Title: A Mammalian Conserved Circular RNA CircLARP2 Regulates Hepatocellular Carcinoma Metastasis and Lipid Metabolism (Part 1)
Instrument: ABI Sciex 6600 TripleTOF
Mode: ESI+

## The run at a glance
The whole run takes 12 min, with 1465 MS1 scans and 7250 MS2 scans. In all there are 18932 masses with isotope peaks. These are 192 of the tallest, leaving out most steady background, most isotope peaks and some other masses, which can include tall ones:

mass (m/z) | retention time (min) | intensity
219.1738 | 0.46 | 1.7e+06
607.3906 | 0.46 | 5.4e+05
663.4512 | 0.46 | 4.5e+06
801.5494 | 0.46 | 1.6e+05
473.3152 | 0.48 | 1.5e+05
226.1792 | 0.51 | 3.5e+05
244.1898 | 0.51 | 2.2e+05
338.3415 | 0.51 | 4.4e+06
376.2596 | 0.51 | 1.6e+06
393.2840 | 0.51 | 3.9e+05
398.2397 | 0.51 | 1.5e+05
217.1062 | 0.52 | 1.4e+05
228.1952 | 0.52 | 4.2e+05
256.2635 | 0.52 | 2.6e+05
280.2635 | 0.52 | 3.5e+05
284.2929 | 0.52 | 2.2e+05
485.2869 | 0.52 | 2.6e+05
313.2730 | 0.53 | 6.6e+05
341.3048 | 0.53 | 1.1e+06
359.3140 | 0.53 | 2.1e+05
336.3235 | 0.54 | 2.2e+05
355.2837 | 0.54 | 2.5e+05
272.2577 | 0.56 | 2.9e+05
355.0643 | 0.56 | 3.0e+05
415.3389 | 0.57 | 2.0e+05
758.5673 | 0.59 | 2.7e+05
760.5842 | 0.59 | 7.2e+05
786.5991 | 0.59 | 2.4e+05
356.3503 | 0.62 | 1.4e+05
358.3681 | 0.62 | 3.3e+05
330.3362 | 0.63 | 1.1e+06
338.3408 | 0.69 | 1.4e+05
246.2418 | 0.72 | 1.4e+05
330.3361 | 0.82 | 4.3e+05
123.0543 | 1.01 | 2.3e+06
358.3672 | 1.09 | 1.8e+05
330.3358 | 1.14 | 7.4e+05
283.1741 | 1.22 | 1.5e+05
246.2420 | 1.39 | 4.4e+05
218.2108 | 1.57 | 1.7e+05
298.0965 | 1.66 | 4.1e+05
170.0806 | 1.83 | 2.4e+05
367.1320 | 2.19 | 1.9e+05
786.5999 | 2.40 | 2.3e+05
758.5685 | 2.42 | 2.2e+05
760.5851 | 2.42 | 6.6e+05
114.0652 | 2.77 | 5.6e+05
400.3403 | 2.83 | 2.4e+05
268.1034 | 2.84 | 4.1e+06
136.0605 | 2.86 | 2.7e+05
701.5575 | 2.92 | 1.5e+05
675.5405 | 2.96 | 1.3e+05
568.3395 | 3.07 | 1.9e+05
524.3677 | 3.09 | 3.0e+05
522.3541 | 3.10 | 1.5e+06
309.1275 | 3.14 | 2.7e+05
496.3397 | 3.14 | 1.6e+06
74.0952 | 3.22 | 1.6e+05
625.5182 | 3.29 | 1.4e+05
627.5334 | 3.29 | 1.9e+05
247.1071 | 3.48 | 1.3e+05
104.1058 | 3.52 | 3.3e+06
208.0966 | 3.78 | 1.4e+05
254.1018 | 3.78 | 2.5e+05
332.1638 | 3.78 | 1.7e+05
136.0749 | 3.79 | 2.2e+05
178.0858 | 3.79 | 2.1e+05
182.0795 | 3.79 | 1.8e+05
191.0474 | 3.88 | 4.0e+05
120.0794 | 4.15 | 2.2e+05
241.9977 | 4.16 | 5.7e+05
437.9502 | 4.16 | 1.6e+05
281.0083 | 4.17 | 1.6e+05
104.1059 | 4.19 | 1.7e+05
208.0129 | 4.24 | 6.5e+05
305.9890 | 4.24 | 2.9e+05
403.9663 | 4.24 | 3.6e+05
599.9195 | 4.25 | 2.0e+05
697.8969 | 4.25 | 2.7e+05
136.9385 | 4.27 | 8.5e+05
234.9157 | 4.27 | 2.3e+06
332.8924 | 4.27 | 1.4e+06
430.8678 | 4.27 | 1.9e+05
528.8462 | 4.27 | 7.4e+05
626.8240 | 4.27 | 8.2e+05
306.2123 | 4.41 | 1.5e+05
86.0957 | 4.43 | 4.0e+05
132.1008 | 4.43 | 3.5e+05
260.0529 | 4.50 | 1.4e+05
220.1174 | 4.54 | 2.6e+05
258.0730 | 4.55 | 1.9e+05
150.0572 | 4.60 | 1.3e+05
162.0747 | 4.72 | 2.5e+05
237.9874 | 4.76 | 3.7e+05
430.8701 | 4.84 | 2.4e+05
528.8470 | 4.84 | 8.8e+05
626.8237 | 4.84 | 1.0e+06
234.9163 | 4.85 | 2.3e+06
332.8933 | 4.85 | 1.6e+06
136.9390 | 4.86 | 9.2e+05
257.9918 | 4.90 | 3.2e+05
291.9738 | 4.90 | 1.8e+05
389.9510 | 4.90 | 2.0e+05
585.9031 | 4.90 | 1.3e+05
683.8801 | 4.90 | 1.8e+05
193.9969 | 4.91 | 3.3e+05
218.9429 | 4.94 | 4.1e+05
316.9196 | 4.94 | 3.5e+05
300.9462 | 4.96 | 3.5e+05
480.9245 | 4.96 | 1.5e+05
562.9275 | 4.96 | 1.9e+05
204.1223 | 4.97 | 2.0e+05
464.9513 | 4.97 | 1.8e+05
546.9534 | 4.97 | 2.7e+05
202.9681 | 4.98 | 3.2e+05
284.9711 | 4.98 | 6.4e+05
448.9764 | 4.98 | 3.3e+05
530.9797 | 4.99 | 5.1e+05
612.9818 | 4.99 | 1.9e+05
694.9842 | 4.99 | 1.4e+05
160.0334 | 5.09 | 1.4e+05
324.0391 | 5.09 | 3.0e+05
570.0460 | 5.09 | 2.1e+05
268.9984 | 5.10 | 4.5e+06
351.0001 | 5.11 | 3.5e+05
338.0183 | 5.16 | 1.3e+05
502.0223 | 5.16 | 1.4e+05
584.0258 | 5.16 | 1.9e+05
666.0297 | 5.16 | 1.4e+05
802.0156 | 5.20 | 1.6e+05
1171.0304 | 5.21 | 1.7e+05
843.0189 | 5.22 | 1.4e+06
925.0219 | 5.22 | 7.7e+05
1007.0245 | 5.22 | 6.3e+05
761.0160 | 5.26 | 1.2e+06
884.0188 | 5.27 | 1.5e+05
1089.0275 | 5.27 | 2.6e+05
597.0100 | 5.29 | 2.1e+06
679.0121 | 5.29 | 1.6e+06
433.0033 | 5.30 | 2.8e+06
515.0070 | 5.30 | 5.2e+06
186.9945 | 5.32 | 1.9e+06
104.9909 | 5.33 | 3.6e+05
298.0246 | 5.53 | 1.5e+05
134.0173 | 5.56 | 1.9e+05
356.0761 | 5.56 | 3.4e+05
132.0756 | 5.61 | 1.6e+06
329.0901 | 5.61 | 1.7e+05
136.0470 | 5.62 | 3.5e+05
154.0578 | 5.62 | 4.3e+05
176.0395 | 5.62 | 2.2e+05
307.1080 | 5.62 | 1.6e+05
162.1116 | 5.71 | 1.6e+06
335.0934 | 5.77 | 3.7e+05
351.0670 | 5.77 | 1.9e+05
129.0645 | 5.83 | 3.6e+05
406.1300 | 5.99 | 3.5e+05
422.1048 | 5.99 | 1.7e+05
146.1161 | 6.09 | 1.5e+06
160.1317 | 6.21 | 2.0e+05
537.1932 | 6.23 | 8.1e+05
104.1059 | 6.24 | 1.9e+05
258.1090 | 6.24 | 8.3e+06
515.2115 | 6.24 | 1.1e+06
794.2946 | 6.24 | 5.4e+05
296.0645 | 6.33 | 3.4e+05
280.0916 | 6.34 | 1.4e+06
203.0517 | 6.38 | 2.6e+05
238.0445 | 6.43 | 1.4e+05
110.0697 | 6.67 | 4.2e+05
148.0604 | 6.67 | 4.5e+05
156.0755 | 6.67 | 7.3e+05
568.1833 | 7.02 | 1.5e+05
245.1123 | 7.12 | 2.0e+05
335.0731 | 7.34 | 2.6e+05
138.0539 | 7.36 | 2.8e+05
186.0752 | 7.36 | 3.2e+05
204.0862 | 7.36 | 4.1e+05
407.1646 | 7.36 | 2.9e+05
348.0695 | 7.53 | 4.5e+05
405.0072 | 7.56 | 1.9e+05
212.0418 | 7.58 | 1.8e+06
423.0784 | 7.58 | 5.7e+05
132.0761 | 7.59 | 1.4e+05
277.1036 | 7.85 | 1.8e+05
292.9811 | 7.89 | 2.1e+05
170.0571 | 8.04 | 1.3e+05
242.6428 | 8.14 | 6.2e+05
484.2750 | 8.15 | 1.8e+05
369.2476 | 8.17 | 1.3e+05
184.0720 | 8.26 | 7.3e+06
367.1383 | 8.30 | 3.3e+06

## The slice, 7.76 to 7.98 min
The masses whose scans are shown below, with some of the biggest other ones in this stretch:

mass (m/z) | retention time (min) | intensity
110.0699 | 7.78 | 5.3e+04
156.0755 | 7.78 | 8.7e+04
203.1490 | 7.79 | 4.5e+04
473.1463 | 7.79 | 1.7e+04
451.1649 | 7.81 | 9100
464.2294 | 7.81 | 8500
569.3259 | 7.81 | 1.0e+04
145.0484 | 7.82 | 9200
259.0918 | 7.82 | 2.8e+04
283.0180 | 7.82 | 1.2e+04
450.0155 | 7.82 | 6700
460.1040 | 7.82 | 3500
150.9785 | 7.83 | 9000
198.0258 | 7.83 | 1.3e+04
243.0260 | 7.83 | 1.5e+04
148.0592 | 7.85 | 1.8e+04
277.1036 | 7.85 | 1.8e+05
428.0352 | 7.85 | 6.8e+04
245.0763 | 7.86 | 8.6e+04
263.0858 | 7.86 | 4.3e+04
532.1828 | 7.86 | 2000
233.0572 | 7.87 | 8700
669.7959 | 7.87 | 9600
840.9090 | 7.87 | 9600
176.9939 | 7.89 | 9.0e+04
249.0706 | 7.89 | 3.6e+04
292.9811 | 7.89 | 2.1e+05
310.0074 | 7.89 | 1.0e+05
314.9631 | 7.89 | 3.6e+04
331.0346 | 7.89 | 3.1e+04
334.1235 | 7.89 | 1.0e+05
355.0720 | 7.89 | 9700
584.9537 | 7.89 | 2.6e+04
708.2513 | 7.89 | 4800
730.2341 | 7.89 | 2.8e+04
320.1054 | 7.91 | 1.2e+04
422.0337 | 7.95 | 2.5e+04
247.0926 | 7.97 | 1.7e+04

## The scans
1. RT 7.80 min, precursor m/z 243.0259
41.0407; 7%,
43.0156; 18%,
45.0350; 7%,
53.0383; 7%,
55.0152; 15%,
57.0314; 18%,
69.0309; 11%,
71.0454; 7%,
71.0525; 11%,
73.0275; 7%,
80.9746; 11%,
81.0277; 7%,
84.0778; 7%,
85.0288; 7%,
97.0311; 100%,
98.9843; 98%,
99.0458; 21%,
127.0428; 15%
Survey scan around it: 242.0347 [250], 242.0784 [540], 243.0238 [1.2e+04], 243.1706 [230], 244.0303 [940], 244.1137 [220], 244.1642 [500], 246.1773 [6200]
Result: Composition C6H12O8P+; not identified further. A better scan would help confirm this. Some main peaks are unassigned, so the spectrum may be mixed.

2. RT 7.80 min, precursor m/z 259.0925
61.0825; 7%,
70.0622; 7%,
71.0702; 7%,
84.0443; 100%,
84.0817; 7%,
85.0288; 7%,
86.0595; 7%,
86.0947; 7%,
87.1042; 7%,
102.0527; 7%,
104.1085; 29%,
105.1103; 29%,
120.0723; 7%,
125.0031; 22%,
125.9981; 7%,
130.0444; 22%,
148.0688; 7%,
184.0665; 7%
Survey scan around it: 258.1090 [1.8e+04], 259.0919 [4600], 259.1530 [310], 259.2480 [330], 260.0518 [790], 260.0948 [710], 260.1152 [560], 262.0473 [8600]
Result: Composition C10H15N2O6+; not identified further. This ion alone may not settle the call. Some main peaks are unassigned, so the spectrum may be mixed.

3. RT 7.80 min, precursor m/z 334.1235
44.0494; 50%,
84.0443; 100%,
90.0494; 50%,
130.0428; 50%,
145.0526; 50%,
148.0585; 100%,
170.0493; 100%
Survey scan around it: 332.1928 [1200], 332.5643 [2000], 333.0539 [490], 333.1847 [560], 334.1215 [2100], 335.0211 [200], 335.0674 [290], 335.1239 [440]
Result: Best ion formula, uncertain: C12H20N3O8+. A better scan would help confirm this.

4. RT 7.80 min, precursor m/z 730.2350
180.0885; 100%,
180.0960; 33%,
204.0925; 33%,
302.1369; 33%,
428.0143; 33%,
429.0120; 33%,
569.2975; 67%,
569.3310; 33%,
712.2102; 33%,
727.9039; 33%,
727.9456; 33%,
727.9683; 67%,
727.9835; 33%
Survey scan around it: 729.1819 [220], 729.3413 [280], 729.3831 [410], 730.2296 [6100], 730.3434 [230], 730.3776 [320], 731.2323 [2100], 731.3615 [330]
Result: Best ion formula, uncertain: C26H45NNaO21+. A better scan would help confirm this.

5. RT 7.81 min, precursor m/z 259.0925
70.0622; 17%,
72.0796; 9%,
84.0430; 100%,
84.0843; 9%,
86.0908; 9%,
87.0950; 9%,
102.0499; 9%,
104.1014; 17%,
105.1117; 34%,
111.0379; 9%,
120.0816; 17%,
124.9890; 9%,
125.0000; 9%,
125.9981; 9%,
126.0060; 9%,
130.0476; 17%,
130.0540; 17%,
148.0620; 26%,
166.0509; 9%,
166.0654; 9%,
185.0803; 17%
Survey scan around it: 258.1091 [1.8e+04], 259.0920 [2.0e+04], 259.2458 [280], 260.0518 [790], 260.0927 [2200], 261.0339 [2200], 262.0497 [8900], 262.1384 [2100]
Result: Likely .gamma.-Glutamyl-L-glutamic Acid, NC(CCC(=O)NC(CCC(=O)O)C(=O)O)C(=O)O (C10H16N2O7, [M+H-H2O]+). Likely class: Carboxylic acids and derivatives. This ion alone may not settle the call.
Peaks: 72.0796: C4H10N+ (C6H5NO6 lost); 84.0430: C4H6NO+ (C6H9NO5 lost); 120.0816: C8H10N+ (C2H5NO6 lost); 166.0509: C8H8NO3+ (C2H7NO3 lost); 185.0803: C9H13O4+ (CH2N2O2 lost)

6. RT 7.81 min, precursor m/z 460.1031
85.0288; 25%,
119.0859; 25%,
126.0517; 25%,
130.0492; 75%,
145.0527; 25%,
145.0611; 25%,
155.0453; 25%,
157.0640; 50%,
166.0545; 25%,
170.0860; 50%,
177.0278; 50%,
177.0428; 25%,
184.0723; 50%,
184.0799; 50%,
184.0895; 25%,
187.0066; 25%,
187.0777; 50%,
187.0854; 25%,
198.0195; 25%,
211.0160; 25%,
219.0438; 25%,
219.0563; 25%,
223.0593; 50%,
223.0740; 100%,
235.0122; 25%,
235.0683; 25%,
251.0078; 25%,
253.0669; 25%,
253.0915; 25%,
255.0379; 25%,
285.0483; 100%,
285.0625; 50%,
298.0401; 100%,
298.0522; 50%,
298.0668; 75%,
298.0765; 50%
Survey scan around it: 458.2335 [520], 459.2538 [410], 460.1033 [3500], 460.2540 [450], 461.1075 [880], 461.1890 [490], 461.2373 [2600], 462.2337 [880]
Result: Precursor loses C6H10O5 to 298.0522. Fragments with one fitting formula: 119.0859 C9H11+, 85.0288 C4H5O2+. Ranked ion formulas (unconfirmed): C17H22N3O10S+ 0.13.

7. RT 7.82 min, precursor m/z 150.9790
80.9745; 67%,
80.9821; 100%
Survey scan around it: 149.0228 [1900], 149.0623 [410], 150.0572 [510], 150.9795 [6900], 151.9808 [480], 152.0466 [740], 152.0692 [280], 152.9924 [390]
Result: Best ion formula, uncertain: C5H4KO3+. This ion alone may not settle the call. Some main peaks are unassigned, so the spectrum may be mixed.

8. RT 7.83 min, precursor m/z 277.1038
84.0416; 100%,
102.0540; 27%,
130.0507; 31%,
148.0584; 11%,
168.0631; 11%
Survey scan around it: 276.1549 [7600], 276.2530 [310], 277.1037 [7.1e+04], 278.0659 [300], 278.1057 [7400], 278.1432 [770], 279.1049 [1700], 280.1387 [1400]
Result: Likely .gamma.-Glutamyl-L-glutamic Acid, NC(CCC(=O)NC(CCC(=O)O)C(=O)O)C(=O)O (C10H16N2O7, [M+H]+).

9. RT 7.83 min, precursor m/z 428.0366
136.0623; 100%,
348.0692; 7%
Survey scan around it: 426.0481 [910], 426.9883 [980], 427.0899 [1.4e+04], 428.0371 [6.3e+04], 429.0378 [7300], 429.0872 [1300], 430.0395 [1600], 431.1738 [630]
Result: [M+H]+ of C10H15N5O10P2; probably Adenosine 5'-diphosphate, Nc1ncnc2c1ncn2C1OC(COP(=O)(O)OP(=O)(O)O)C(O)C1O or a near isomer. Likely class: Purine nucleotides.
Candidates for C10H15N5O10P2 [M+H]+, with the chance of each: Adenosine 5'-diphosphate, Nc1ncnc2c1ncn2C1OC(COP(=O)(O)OP(=O)(O)O)C(O)C1O, p=0.45; Adenosine 3',5'-diphosphate, Nc1ncnc2c1ncn2C1OC(COP(=O)(O)O)C(OP(=O)(O)O)C1O, p=0.05; not listed, p=0.50
Peaks: 348.0692: C10H15N5O7P+ (HPO3 lost)

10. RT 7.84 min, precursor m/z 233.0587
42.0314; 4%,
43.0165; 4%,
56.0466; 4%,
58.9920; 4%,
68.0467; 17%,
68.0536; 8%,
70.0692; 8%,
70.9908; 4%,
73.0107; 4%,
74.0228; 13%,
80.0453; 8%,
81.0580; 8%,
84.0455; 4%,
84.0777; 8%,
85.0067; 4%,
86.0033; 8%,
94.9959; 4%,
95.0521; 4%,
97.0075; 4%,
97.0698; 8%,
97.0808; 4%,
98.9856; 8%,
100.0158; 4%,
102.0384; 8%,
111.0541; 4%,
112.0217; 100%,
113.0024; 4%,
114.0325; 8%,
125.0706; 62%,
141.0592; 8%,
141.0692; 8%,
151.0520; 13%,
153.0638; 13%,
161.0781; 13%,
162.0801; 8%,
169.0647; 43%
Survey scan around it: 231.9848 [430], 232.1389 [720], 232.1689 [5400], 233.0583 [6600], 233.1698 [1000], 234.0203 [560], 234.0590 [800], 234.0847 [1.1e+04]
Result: Fragments with one fitting formula: 74.0228 C2H4NO2+. Ranked ion formulas (unconfirmed): C8H13N2O4S+ 0.21.

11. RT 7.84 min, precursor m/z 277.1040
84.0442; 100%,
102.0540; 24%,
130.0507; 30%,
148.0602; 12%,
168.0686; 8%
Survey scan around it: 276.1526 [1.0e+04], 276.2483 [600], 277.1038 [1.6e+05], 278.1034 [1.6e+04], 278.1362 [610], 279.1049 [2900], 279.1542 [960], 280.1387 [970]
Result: Likely .gamma.-Glutamyl-L-glutamic Acid, NC(CCC(=O)NC(CCC(=O)O)C(=O)O)C(=O)O (C10H16N2O7, [M+H]+). Likely class: Carboxylic acids and derivatives.
Candidates for C10H16N2O7 [M+H]+, with the chance of each: .gamma.-Glutamyl-L-glutamic Acid, NC(CCC(=O)NC(CCC(=O)O)C(=O)O)C(=O)O, p=0.83; Glu-glu, NC(CCC(=O)O)C(=O)NC(CCC(=O)O)C(=O)O, p=0.05; not listed, p=0.12
Peaks: 84.0442: C4H6NO+ (C6H11NO6 lost); 102.0540: C4H8NO2+ (*CCC(N)C(=O)O); 130.0507: C5H8NO3+ (*C(=O)CCC(N)C(=O)O); 148.0602: C5H10NO4+ (*NC(CCC(=O)O)C(=O)O)

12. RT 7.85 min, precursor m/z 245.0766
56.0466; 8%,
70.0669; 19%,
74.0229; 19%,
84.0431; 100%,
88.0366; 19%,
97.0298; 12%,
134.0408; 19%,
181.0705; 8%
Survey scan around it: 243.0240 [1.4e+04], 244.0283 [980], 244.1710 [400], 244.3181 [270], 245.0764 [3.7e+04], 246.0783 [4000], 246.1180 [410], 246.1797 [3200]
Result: [M+H]+ of C9H12N2O6; a weak lead is PyroGlu-Asp, O=C(O)CC(NC(=O)C1CCC(=O)N1)C(=O)O or something close to it.
Candidates for C9H12N2O6 [M+H]+, with the chance of each: PyroGlu-Asp, O=C(O)CC(NC(=O)C1CCC(=O)N1)C(=O)O, p=0.40; not listed, p=0.60
Peaks: 74.0229: C2H4NO2+ (C7H9NO4 lost); 84.0431: C4H6NO+ (C5H7NO5 lost)

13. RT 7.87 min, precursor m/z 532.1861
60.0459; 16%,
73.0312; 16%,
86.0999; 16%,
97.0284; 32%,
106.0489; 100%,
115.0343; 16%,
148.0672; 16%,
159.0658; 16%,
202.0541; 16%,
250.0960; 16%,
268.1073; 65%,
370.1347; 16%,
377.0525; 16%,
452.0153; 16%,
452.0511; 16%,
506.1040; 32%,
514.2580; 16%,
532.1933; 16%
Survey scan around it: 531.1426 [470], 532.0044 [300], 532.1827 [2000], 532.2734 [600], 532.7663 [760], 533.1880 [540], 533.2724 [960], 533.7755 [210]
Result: Fragments with one fitting formula: 106.0489 C3H8NO3+. The spectrum may be mixed.

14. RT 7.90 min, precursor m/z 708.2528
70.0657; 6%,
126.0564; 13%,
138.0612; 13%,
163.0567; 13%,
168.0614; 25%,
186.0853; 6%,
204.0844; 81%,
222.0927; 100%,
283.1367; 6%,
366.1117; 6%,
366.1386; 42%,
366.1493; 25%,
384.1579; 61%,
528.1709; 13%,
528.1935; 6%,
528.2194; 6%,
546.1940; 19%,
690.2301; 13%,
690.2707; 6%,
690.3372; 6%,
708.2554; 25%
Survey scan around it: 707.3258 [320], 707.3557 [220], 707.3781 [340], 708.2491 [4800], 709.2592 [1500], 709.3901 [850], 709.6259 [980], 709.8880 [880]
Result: [M+H]+ of C26H45NO21; probably Glycan LNT, CC(=O)NC1C(OC2C(O)C(CO)OC(OC3C(CO)OC(O)C(O)C3O)C2O)OC(CO)C(O)C1OC1OC(CO)C(O)C(O)C1O or a near isomer. Likely class: Organooxygen compounds. A better scan would help confirm this.
Peaks: 70.0657: C4H8N+; 204.0844: C8H14NO5+; 222.0927: C15H12NO+; 283.1367: C11H23O8+; 366.1117: C24H16NO3+; 366.1386: C14H24NO10+; 366.1493: C25H20NO2+; 384.1579: C25H22NO3+; 528.1709: C23H30NO13+; 528.1935: C20H34NO15+ (C6H12O6 lost); 708.2554: C26H46NO21+ (precursor)

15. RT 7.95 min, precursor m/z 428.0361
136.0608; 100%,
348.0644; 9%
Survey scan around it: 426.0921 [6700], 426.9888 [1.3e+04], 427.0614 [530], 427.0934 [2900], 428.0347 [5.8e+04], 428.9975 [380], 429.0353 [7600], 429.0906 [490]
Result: [M+H]+ of C10H15N5O10P2; probably Adenosine 5'-diphosphate, Nc1ncnc2c1ncn2C1OC(COP(=O)(O)OP(=O)(O)O)C(O)C1O or a near isomer. Likely class: Purine nucleotides.
Candidates for C10H15N5O10P2 [M+H]+, with the chance of each: Adenosine 5'-diphosphate, Nc1ncnc2c1ncn2C1OC(COP(=O)(O)OP(=O)(O)O)C(O)C1O, p=0.45; Adenosine 3',5'-diphosphate, Nc1ncnc2c1ncn2C1OC(COP(=O)(O)O)C(OP(=O)(O)O)C1O, p=0.05; not listed, p=0.50

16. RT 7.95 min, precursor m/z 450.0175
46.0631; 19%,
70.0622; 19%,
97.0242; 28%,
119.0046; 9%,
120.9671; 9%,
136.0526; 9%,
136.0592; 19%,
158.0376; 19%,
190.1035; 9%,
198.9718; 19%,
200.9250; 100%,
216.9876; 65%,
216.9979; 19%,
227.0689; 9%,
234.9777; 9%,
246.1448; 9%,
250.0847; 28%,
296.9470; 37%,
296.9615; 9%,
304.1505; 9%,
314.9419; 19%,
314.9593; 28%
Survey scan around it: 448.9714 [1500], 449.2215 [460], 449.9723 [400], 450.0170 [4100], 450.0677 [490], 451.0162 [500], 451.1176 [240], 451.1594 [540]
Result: Elutes with scan 9, and together they fit one molecule, C10H15N5O10P2, as [M+H]+ there and [M+Na]+ here. So this ion is probably C10H15N5NaO10P2+.

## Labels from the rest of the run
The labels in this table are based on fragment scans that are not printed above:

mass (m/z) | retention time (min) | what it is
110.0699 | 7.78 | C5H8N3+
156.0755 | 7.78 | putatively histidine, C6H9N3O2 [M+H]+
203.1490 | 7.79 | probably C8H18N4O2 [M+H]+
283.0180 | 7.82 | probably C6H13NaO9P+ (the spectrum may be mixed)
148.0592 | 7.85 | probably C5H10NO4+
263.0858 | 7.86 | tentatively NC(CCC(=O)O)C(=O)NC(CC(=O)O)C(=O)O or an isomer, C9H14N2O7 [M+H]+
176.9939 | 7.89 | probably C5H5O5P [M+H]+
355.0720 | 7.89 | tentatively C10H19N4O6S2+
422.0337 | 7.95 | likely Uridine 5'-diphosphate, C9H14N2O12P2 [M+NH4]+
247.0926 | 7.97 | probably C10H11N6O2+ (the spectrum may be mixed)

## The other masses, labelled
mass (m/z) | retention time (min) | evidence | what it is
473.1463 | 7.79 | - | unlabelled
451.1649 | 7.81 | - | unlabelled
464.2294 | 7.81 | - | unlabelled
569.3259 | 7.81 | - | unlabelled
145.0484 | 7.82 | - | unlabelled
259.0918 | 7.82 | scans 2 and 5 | likely .gamma.-Glutamyl-L-glutamic Acid, C10H16N2O7 [M+H-H2O]+
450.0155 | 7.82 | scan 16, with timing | probably [M+Na]+ of the molecule that gives 428.0352 (likely Adenosine 5'-diphosphate or an isomer)
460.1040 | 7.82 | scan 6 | unlabelled
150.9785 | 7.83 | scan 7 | tentatively C5H4KO3+ (the spectrum may be mixed)
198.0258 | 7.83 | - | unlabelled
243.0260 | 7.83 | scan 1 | probably C6H12O8P+ (the spectrum may be mixed)
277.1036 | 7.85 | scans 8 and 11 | likely .gamma.-Glutamyl-L-glutamic Acid, C10H16N2O7 [M+H]+
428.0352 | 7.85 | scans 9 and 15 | likely Adenosine 5'-diphosphate or an isomer, C10H15N5O10P2 [M+H]+
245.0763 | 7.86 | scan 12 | tentatively PyroGlu-Asp or an isomer, C9H12N2O6 [M+H]+
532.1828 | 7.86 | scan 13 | unlabelled
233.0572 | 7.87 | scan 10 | unlabelled
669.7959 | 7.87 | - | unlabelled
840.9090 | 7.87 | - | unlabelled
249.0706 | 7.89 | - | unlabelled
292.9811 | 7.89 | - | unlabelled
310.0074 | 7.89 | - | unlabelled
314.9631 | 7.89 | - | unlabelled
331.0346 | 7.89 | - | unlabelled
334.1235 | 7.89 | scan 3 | tentatively C12H20N3O8+
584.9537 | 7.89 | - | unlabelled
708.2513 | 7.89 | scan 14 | likely Glycan LNT or an isomer, C26H45NO21 [M+H]+
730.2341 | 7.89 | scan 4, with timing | probably [M+Na]+ of the molecule that gives 708.2513 (likely Glycan LNT or an isomer)
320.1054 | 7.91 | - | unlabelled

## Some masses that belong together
- At 7.85 min, 2 masses probably come from one molecule, likely Adenosine 5'-diphosphate or an isomer (C10H15N5O10P2): 428.0352 [M+H]+ and 450.0155 [M+Na]+.
- At 7.89 min, 2 masses probably come from one molecule, likely Glycan LNT or an isomer (C26H45NO21): 708.2513 [M+H]+ and 730.2341 [M+Na]+.